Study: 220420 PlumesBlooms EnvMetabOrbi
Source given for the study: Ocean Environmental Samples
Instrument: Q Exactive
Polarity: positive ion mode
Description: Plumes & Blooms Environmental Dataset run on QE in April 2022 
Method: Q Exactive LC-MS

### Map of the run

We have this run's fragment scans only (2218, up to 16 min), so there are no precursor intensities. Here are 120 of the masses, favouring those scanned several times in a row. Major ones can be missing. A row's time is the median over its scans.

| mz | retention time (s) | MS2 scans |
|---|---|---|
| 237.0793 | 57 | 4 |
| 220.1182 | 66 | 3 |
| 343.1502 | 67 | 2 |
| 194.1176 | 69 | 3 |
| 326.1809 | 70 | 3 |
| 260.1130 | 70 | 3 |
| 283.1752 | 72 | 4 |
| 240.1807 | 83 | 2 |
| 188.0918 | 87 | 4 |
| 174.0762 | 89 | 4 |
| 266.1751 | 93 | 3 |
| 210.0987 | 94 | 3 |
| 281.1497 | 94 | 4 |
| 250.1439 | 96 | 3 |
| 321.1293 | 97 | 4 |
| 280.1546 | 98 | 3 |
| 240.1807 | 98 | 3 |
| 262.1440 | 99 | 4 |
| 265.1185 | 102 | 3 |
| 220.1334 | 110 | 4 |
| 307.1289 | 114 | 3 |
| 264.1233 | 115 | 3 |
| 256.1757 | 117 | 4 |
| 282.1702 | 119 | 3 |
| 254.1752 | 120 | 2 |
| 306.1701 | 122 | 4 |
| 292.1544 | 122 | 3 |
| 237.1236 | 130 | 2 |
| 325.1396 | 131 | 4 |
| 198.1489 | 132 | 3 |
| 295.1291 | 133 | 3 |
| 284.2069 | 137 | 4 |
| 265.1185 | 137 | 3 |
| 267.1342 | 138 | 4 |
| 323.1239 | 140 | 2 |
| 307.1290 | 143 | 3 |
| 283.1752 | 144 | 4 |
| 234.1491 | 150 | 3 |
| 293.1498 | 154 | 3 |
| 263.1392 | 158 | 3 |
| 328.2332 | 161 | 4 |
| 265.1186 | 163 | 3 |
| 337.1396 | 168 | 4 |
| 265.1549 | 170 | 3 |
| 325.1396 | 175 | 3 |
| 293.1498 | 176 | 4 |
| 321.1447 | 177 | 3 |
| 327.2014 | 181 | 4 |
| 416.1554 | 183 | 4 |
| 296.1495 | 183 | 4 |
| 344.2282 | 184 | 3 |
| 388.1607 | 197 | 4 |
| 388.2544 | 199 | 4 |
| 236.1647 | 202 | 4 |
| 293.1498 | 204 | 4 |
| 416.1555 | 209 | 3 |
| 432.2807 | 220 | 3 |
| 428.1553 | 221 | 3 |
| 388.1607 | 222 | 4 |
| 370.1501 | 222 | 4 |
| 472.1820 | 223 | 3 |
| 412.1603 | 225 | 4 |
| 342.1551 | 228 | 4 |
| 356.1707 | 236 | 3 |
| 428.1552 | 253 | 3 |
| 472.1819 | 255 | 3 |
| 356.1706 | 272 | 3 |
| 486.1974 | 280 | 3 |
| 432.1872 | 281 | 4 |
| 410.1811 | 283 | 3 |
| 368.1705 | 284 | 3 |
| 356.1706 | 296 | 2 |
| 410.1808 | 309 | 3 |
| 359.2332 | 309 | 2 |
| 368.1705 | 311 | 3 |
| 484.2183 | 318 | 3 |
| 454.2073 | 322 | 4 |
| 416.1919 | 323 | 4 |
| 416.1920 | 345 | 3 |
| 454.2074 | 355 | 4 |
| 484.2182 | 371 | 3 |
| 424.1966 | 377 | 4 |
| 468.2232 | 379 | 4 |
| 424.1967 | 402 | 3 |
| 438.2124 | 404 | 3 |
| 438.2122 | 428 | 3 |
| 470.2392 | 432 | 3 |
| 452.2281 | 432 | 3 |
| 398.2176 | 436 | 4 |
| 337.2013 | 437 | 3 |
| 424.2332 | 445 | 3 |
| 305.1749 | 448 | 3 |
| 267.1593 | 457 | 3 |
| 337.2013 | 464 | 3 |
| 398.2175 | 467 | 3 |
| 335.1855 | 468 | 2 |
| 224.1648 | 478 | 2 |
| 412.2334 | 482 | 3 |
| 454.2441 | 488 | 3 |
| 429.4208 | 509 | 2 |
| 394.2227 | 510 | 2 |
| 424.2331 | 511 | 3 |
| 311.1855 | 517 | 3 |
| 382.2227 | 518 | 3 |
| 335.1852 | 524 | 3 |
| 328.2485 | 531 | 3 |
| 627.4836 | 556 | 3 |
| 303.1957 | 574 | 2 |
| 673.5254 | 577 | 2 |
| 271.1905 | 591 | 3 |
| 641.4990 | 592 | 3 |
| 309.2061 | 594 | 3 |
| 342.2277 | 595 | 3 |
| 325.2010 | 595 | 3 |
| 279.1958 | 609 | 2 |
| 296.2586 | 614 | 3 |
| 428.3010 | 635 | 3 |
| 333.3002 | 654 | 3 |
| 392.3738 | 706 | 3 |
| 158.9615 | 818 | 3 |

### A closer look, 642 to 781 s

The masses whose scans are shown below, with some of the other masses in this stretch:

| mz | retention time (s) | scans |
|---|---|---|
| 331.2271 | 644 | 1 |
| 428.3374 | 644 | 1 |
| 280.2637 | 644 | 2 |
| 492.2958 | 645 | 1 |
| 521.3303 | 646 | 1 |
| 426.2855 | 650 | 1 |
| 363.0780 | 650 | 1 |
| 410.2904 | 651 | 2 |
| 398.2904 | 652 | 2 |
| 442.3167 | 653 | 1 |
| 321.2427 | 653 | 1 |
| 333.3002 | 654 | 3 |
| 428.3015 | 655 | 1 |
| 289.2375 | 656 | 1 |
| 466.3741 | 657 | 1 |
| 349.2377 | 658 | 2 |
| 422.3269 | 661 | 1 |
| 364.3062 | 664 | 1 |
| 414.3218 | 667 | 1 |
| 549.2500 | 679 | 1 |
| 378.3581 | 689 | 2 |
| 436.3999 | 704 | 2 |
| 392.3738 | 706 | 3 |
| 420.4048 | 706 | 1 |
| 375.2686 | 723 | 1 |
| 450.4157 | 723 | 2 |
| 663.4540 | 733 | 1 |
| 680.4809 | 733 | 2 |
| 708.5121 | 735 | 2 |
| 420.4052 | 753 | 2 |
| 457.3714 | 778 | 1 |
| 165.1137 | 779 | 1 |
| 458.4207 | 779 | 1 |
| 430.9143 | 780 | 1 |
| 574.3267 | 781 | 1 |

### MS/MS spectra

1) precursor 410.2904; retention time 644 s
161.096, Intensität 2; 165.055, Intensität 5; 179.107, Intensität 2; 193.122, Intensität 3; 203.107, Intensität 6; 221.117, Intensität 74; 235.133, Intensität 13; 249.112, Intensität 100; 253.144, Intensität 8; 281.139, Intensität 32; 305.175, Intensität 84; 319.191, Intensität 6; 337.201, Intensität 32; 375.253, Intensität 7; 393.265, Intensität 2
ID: C23H40NO5+; most likely C23H36O5 as [M+NH4]+. No structure assigned. Much of the strong signal is not assigned to this ion.

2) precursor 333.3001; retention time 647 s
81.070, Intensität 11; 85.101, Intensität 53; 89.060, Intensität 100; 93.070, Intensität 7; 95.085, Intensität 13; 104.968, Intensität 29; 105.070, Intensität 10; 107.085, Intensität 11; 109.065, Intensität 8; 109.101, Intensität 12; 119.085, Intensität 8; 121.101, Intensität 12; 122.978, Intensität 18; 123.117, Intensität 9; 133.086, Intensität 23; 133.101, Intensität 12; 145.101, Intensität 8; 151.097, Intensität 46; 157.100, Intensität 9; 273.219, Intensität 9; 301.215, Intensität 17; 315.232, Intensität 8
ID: C19H41O4+; most likely C19H40O4 as [M+H]+. No structure assigned. Estimated probability 0.95. Likely class: Organooxygen compounds.
Candidates for C19H40O4 [M+H]+, with the chance of each:
- 2-[2-(2-tridecoxyethoxy)ethoxy]ethanol, CCCCCCCCCCCCCOCCOCCOCCO 46%
- other 54%
Peaks:
- 81.070: C6H9+
- 85.101: C6H13+
- 93.070: C7H9+
- 95.085: C7H11+
- 105.070: C8H9+
- 107.085: C8H11+
- 109.065: C7H9O+
- 109.101: C8H13+
- 119.085: C9H11+
- 121.101: C9H13+
- 123.117: C9H15+
- 133.101: C10H13+
- 151.097: C6H15O4+

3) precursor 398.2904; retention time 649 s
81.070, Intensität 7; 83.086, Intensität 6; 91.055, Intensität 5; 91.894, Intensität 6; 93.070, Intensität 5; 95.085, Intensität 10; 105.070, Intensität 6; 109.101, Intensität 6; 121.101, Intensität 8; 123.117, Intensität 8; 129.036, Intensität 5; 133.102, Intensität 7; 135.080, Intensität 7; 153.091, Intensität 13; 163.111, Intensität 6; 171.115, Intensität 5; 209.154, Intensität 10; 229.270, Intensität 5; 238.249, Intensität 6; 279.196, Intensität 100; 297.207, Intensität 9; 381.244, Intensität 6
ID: Likely Membrenone A, CCC(=O)C(C)C(OC(=O)C(C)CC)C(C)C1OC(CC)=C(C)C(=O)C1C (C22H36O5, [M+NH4]+). Estimated probability 0.74.
Candidates for C22H36O5 [M+NH4]+, with the chance of each:
- Membrenone A, CCC(=O)C(C)C(OC(=O)C(C)CC)C(C)C1OC(CC)=C(C)C(=O)C1C 74%
- CCC(C)CCC(=O)C1(O)C(O)=C(C(=O)CC(C)C)C(=O)C1CCC(C)C 6%
- other 20%
Peaks:
- 81.070: C6H9+
- 83.086: C6H11+
- 91.055: C7H7+
- 93.070: C7H9+
- 95.085: C7H11+
- 105.070: C8H9+
- 109.101: C8H13+
- 121.101: C9H13+
- 123.117: C9H15+
- 133.102: C10H13+
- 135.080: C9H11O+
- 153.091: C9H13O2+
- 163.111: C11H15O+
- 209.154: C13H21O2+
- 279.196: C17H27O3+
- 297.207: C17H29O4+

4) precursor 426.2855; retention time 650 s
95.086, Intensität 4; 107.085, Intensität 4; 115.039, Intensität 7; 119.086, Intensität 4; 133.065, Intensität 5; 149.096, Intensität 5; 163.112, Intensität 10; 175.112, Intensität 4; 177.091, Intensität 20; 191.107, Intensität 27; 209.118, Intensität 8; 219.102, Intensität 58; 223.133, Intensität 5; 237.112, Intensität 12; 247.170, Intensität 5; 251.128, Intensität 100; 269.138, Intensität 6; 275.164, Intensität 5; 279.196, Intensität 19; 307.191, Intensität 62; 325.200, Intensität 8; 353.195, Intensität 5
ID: C23H40NO6+; most likely C23H36O6 as [M+NH4]+. No structure assigned. Estimated probability 0.97.
Peaks:
- 107.085: C8H11+
- 115.039: C5H7O3+
- 133.065: C9H9O+
- 149.096: C10H13O+
- 163.112: C11H15O+
- 175.112: C12H15O+
- 177.091: C11H13O2+
- 191.107: C12H15O2+
- 209.118: C12H17O3+
- 219.102: C13H15O3+
- 223.133: C13H19O3+
- 237.112: C13H17O4+
- 247.170: C16H23O2+
- 251.128: C14H19O4+
- 269.138: C14H21O5+
- 279.196: C17H27O3+
- 307.191: C18H27O4+

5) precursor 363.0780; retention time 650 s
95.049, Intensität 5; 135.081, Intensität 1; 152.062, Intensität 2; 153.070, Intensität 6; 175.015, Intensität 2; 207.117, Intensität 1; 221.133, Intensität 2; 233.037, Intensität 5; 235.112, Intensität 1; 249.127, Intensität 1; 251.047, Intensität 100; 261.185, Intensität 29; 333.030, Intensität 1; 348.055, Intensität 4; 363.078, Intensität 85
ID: By mass alone: 95.049 C6H7O+. Formula candidates: C22H16ClO3+ 0.23.

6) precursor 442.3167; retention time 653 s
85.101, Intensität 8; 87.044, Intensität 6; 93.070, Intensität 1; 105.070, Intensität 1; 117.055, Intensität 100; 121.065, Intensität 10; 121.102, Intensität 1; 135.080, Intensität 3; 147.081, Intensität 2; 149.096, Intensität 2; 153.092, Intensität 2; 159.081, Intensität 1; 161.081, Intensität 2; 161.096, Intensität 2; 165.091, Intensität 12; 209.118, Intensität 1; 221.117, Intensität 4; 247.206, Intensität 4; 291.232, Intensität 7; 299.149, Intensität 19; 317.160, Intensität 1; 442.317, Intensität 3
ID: Ion formula C24H44NO6+; adduct and structure open. Estimated probability 1.00. Likely class: Phenol ethers.
Peaks:
- 85.101: C6H13+
- 87.044: C4H7O2+
- 117.055: C5H9O3+
- 121.065: C8H9O+
- 165.091: C10H13O2+
- 221.117: C13H17O3+
- 247.206: C17H27O+
- 291.232: C19H31O2+
- 299.149: C15H23O6+
- 442.317: C24H44NO6+ (precursor)

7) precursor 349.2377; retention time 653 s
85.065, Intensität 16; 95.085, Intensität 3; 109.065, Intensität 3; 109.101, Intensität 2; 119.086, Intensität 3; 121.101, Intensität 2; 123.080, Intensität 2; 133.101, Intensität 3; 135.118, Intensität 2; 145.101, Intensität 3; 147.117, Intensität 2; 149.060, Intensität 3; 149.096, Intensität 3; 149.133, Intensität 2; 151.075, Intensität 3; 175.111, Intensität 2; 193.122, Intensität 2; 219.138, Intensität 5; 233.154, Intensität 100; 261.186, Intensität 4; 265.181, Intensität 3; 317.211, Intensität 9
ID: C21H33O4+; most likely C21H32O4 as [M+H]+. No structure assigned. Estimated probability 0.83.
Peaks:
- 85.065: C5H9O+
- 219.138: C14H19O2+
- 233.154: C15H21O2+
- 261.186: C17H25O2+ (C4H8O2 lost)
- 317.211: C20H29O3+ (CH4O lost)

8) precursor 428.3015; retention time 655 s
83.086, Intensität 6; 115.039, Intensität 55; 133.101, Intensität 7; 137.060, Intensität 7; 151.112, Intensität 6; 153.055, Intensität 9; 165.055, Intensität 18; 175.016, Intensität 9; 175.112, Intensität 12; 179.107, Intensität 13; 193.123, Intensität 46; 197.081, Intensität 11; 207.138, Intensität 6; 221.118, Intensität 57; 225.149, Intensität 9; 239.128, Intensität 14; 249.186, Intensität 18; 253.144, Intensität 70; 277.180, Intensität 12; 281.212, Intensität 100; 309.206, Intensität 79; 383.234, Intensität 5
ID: C23H42NO6+; most likely C23H38O6 as [M+NH4]+. No structure assigned. Estimated probability 0.81.
Peaks:
- 83.086: C6H11+
- 115.039: C5H7O3+
- 133.101: C10H13+
- 137.060: C8H9O2+
- 151.112: C10H15O+
- 153.055: C8H9O3+
- 165.055: C9H9O3+
- 175.112: C12H15O+
- 179.107: C11H15O2+
- 193.123: C12H17O2+
- 197.081: C10H13O4+
- 207.138: C13H19O2+
- 221.118: C13H17O3+
- 225.149: C13H21O3+
- 239.128: C13H19O4+
- 249.186: C16H25O2+
- 253.144: C14H21O4+
- 281.212: C17H29O3+
- 309.206: C18H29O4+

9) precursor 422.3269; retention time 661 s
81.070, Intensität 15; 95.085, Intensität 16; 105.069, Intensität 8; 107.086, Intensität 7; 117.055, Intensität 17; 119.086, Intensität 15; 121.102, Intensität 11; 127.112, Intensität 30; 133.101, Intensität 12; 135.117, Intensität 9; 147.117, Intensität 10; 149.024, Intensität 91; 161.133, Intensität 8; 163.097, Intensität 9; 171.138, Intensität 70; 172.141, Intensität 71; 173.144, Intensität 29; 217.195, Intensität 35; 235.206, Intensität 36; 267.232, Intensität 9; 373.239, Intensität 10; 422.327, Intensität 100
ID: Tentative composition C25H44NO4+. A better scan would help confirm this. Estimated probability 0.79.
Peaks:
- 81.070: C6H9+
- 95.085: C7H11+
- 105.069: C8H9+
- 107.086: C8H11+
- 117.055: C5H9O3+
- 119.086: C9H11+
- 121.102: C9H13+
- 127.112: C8H15O+
- 133.101: C10H13+
- 135.117: C10H15+
- 147.117: C11H15+
- 149.024: C8H5O3+
- 161.133: C12H17+
- 163.097: C7H15O4+
- 171.138: C10H19O2+
- 217.195: C16H25+
- 235.206: C16H27O+
- 267.232: C17H31O2+
- 422.327: C25H44NO4+ (precursor)

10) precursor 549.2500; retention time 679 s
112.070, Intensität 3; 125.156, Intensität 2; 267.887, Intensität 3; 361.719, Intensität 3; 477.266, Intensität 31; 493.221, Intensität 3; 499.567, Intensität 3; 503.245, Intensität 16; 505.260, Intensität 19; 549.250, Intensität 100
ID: Tentatively C=Cc1c(C)c2cc3nc4c5c6nc(cc7[nH]c(cc1[nH]2)c(C)c7CC)C(C)=C6C(=O)OC5(O)C(=O)CCC4C3C or a related isomer (C33H32N4O4, [M+H]+). Estimated probability 0.50.
Candidates for C33H32N4O4 [M+H]+, with the chance of each:
- C=Cc1c(C)c2cc3nc4c5c6nc(cc7[nH]c(cc1[nH]2)c(C)c7CC)C(C)=C6C(=O)OC5(O)C(=O)CCC4C3C 35%
- C=CC1=C(C)c2cc3[nH]c(c4c5[nH]c(cc6nc(cc1n2)C(C)=C6CC)c(C)c5C(=O)OC4=O)C(CCC=O)C3C (in silico) 4%
- other 61%
Peaks:
- 477.266: C31H33N4O+ (C2O3 lost)
- 503.245: C32H31N4O2+ (CH2O2 lost)
- 505.260: C32H33N4O2+ (CO2 lost)
- 549.250: C33H33N4O4+ (precursor)

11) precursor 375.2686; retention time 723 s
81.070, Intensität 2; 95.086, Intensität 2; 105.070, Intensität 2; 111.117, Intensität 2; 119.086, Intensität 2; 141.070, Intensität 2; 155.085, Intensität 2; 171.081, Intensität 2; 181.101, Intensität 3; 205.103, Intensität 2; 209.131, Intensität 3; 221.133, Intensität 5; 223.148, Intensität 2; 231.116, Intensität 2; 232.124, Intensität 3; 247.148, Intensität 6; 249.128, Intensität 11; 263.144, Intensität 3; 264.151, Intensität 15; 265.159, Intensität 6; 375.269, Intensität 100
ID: Tentative composition C27H35O+. Estimated probability 0.79.
Peaks:
- 81.070: C6H9+
- 95.086: C7H11+
- 105.070: C8H9+
- 111.117: C8H15+
- 119.086: C9H11+
- 141.070: C11H9+
- 155.085: C12H11+
- 171.081: C12H11O+
- 181.101: C14H13+
- 221.133: C17H17+
- 223.148: C17H19+
- 231.116: C18H15+
- 247.148: C19H19+
- 249.128: C18H17O+
- 263.144: C19H19O+
- 264.151: C19H20O+•
- 265.159: C19H21O+
- 375.269: C27H35O+ (precursor)

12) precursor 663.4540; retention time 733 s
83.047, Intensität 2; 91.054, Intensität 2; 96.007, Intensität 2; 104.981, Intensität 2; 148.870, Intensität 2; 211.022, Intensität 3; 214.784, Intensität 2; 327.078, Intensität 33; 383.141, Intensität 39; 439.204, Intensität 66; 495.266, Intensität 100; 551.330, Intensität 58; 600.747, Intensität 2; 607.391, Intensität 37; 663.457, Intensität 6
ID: Likely Tris(2,4-di-tert-butylphenyl)phosphate, CC(C)(C)c1ccc(OP(=O)(Oc2ccc(C(C)(C)C)cc2C(C)(C)C)Oc2ccc(C(C)(C)C)cc2C(C)(C)C)c(C(C)(C)C)c1 (C42H63O4P, [M+H]+). Estimated probability 0.77.
Candidates for C42H63O4P [M+H]+, with the chance of each:
- Tris(2,4-di-tert-butylphenyl)phosphate, CC(C)(C)c1ccc(OP(=O)(Oc2ccc(C(C)(C)C)cc2C(C)(C)C)Oc2ccc(C(C)(C)C)cc2C(C)(C)C)c(C(C)(C)C)c1 77%
- tris(3,5-ditert-butylphenyl) phosphate, CC(C)(C)c1cc(OP(=O)(Oc2cc(C(C)(C)C)cc(C(C)(C)C)c2)Oc2cc(C(C)(C)C)cc(C(C)(C)C)c2)cc(C(C)(C)C)c1 4%
- other 19%
Peaks:
- 327.078: C18H16O4P+
- 383.141: C22H24O4P+
- 439.204: C26H32O4P+
- 495.266: C30H40O4P+
- 551.330: C34H48O4P+
- 607.391: C38H56O4P+ (C4H8 lost)
- 663.457: C42H64O4P+ (precursor)

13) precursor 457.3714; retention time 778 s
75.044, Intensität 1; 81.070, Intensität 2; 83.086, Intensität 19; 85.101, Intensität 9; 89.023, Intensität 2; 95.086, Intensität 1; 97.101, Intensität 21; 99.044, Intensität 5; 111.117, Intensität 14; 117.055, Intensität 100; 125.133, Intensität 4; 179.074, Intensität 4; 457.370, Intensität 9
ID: Formula candidates: C27H53O3S+ 0.61. If right, neutral C27H52O3S, [M+H]+. Assuming C27H53O3S+: assigned ions: 179.074 C7H15O3S+, 125.133 C9H17+, 117.055 C5H9O3+, 111.117 C8H15+, 99.044 C5H7O2+, 97.101 C7H13+, 85.101 C6H13+, 83.086 C6H11+.

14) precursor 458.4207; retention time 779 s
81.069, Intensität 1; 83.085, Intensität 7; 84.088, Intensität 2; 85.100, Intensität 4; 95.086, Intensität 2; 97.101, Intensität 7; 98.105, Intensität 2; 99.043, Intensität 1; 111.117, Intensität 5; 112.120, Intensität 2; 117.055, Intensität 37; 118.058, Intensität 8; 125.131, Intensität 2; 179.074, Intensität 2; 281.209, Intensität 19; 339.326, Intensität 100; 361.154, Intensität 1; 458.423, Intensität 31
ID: Tentative composition C27H56NO4+. Estimated probability 0.69.
Peaks:
- 83.085: C6H11+
- 85.100: C6H13+
- 97.101: C7H13+
- 111.117: C8H15+
- 117.055: C5H9O3+
- 339.326: C22H43O2+
- 458.423: C27H56NO4+ (precursor)

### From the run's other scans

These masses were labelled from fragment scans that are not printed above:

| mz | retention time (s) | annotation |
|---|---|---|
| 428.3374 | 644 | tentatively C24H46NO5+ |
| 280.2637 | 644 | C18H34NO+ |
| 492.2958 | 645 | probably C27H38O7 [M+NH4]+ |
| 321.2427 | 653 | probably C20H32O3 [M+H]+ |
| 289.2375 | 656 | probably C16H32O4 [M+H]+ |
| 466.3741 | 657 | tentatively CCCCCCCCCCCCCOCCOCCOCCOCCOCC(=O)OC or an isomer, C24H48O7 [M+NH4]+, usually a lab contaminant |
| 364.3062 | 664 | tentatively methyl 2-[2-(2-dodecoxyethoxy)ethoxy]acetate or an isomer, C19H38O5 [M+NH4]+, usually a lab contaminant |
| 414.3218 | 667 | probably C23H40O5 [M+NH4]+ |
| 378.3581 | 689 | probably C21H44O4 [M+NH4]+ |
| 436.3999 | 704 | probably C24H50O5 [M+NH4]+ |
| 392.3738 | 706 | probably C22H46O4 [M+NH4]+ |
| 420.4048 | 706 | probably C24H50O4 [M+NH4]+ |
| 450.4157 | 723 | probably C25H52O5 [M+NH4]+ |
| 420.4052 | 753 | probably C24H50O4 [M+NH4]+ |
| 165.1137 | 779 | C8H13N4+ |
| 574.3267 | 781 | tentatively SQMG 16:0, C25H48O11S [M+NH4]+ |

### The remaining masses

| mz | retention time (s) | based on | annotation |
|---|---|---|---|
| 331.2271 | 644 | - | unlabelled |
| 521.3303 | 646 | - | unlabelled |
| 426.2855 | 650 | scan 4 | probably C23H36O6 [M+NH4]+ |
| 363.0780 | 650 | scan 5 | unlabelled |
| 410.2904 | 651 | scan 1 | probably C23H36O5 [M+NH4]+ (the spectrum may be mixed) |
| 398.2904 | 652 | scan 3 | likely Membrenone A, C22H36O5 [M+NH4]+ |
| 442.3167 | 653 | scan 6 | C24H44NO6+ |
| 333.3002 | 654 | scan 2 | probably C19H40O4 [M+H]+ |
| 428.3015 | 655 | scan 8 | probably C23H38O6 [M+NH4]+ |
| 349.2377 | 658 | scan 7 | probably C21H32O4 [M+H]+ |
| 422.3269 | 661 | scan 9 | tentatively C25H44NO4+ |
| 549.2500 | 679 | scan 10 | tentatively C=Cc1c(C)c2cc3nc4c5c6nc(cc7[nH]c(cc1[nH]2)c(C)c7CC)C(C)=C6C(=O)OC5(O)C(=O)CCC4C3C or an isomer, C33H32N4O4 [M+H]+ |
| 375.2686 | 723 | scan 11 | tentatively C27H35O+ |
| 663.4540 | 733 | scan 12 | likely Tris(2,4-di-tert-butylphenyl)phosphate, C42H63O4P [M+H]+, usually a lab contaminant |
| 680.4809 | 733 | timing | probably [M+NH4]+ of the molecule that gives 663.4540 (likely Tris(2,4-di-tert-butylphenyl)phosphate), usually a lab contaminant |
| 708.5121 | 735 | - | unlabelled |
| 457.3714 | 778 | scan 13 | unlabelled |
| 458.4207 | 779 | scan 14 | tentatively C27H56NO4+ |
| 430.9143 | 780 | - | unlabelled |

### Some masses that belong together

- At 733 s, 2 masses probably come from one molecule, likely Tris(2,4-di-tert-butylphenyl)phosphate (C42H63O4P), usually a lab contaminant: 663.4540 [M+H]+ and 680.4809 [M+NH4]+.